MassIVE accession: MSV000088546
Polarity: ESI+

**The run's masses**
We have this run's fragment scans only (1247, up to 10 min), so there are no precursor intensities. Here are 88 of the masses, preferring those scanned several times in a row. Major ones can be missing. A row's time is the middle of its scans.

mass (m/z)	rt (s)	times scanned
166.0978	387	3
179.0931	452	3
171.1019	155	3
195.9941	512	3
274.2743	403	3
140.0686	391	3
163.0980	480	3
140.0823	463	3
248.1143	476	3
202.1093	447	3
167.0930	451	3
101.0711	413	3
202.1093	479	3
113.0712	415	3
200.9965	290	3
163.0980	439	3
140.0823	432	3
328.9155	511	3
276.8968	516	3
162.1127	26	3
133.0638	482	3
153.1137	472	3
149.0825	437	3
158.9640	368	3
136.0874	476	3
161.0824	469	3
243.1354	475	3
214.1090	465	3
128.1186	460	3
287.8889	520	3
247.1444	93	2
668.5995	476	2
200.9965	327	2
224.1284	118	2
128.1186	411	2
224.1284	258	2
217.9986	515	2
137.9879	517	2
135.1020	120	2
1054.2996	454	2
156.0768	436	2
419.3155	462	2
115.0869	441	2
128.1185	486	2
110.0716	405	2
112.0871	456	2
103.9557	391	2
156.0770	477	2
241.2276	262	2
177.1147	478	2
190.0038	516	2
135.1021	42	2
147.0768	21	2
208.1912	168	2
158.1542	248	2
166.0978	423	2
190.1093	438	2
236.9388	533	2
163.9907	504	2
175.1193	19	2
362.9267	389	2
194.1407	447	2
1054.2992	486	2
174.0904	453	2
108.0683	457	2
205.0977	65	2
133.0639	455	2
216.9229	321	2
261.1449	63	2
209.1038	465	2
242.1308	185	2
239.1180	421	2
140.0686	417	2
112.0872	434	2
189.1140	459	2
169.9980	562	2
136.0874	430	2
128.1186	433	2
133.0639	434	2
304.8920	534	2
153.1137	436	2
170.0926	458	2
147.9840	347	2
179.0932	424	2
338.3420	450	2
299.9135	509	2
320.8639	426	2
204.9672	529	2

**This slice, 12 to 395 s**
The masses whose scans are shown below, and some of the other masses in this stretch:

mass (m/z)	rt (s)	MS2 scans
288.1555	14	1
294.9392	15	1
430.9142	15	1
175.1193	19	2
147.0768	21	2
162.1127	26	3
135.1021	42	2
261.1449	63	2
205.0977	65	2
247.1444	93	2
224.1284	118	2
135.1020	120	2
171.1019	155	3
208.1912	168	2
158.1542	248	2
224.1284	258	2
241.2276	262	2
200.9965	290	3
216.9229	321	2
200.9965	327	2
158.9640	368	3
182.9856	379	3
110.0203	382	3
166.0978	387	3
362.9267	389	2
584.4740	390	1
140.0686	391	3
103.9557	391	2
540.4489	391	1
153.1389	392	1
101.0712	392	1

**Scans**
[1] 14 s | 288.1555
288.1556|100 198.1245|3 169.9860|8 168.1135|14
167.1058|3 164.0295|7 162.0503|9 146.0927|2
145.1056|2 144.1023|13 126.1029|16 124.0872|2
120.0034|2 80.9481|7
Mass differences fit C6H10O5 to 126.1029. Fragments with one fitting formula: 168.1135 C8H14N3O+, 146.0927 C5H12N3O2+, 144.1023 C7H14NO2+, 126.1029 C6H12N3+, 124.0872 C6H10N3+. Candidate ion formulas, none certain: C12H22N3O5+ 0.08.

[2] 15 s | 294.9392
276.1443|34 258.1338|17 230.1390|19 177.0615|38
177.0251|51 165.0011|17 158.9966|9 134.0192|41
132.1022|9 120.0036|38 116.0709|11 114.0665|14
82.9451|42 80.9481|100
Reads as salt cluster ion. This scan alone may not settle the call.

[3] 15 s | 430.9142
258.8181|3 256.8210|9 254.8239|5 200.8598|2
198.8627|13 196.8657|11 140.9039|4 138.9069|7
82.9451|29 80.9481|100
Reads as salt cluster ion.

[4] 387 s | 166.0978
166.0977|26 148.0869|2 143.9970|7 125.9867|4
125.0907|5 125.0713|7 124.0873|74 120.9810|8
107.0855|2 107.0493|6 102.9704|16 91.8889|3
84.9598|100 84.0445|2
Ion C8H12N3O+, likely [M+H]+ of C8H11N3O; structure open. Some main peaks are unassigned, so the spectrum may be mixed.

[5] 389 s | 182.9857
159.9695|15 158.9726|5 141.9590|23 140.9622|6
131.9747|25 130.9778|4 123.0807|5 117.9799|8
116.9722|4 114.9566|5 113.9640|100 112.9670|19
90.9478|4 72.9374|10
Reads as inorganic or metal-containing ion.

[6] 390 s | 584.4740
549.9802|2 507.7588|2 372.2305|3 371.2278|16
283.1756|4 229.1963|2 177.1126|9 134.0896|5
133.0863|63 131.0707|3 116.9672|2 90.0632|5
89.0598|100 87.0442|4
[M+NH4]+ of C30H62O9; a weak lead is CCCCCCCCCCCCCCOCCOCCOCCOCCOCCOCCOCCOCCO or something close to it. Class: Organooxygen compounds.
Peak assignments:
- 87.0442 C4H7O2+
- 89.0598 C4H9O2+
- 133.0863 C6H13O3+
- 177.1126 C8H17O4+
- 371.2278 C16H35O9+

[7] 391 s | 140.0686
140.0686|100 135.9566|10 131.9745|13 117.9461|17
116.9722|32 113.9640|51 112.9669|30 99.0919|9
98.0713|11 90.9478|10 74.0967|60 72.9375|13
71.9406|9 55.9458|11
Fragments with one fitting formula: 98.0713 C4H8N3+.

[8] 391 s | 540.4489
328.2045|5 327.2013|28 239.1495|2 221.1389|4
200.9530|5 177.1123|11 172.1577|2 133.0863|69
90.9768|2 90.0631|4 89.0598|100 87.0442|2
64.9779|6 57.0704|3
[M+NH4]+ of C28H58O8; a weak lead is CCCCCCCCCCCCCCOCCOCCOCCOCCOCCOCCOCCO or something close to it.
Peak assignments:
- 327.2013 C14H31O8+

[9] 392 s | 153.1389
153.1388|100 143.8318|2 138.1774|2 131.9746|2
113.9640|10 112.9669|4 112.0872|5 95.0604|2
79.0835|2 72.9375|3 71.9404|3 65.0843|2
Ion formula probably C9H17N2+. This scan alone may not settle the call.

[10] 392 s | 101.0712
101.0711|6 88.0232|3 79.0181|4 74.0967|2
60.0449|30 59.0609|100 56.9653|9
Ion formula probably C4H9N2O+.
Peak assignments:
- 59.0609 C2H7N2+ (C2H2O lost)
- 60.0449 C2H6NO+ (C2H3N lost)
- 101.0711 C4H9N2O+ (precursor)

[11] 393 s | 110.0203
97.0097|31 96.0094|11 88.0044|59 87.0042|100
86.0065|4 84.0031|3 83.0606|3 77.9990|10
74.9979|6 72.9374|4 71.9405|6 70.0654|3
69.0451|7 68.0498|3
Reads as inorganic or metal-containing ion. This scan alone may not settle the call.

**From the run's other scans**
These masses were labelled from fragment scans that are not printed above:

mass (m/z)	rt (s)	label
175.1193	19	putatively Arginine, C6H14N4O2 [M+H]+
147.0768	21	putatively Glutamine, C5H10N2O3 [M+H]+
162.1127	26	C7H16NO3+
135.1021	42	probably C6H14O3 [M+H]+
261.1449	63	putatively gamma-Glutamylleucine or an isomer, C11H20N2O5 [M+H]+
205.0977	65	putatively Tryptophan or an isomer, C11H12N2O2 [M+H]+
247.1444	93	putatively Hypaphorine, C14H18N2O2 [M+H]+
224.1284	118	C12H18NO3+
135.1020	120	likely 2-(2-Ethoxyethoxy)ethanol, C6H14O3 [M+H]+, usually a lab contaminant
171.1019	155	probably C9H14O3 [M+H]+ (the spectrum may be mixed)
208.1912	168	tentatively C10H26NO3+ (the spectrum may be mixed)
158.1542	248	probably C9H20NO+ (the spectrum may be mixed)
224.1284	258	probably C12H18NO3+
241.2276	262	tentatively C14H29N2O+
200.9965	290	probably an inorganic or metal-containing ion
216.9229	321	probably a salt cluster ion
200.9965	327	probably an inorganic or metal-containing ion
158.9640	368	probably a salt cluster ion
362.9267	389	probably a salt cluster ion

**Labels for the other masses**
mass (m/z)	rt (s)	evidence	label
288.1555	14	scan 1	no label
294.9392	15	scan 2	probably a salt cluster ion
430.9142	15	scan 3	probably a salt cluster ion
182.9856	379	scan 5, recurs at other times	probably an inorganic or metal-containing ion (perhaps background, or a peak's tail)
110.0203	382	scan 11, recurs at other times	probably an inorganic or metal-containing ion (perhaps background, or a peak's tail)
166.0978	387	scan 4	probably C8H11N3O [M+H]+ (the spectrum may be mixed)
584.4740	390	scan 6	tentatively CCCCCCCCCCCCCCOCCOCCOCCOCCOCCOCCOCCOCCO or an isomer, C30H62O9 [M+NH4]+, usually a lab contaminant
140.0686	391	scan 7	no label
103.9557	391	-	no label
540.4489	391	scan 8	tentatively CCCCCCCCCCCCCCOCCOCCOCCOCCOCCOCCOCCO or an isomer, C28H58O8 [M+NH4]+, usually a lab contaminant
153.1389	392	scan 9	tentatively C9H17N2+
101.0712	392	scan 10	tentatively C4H9N2O+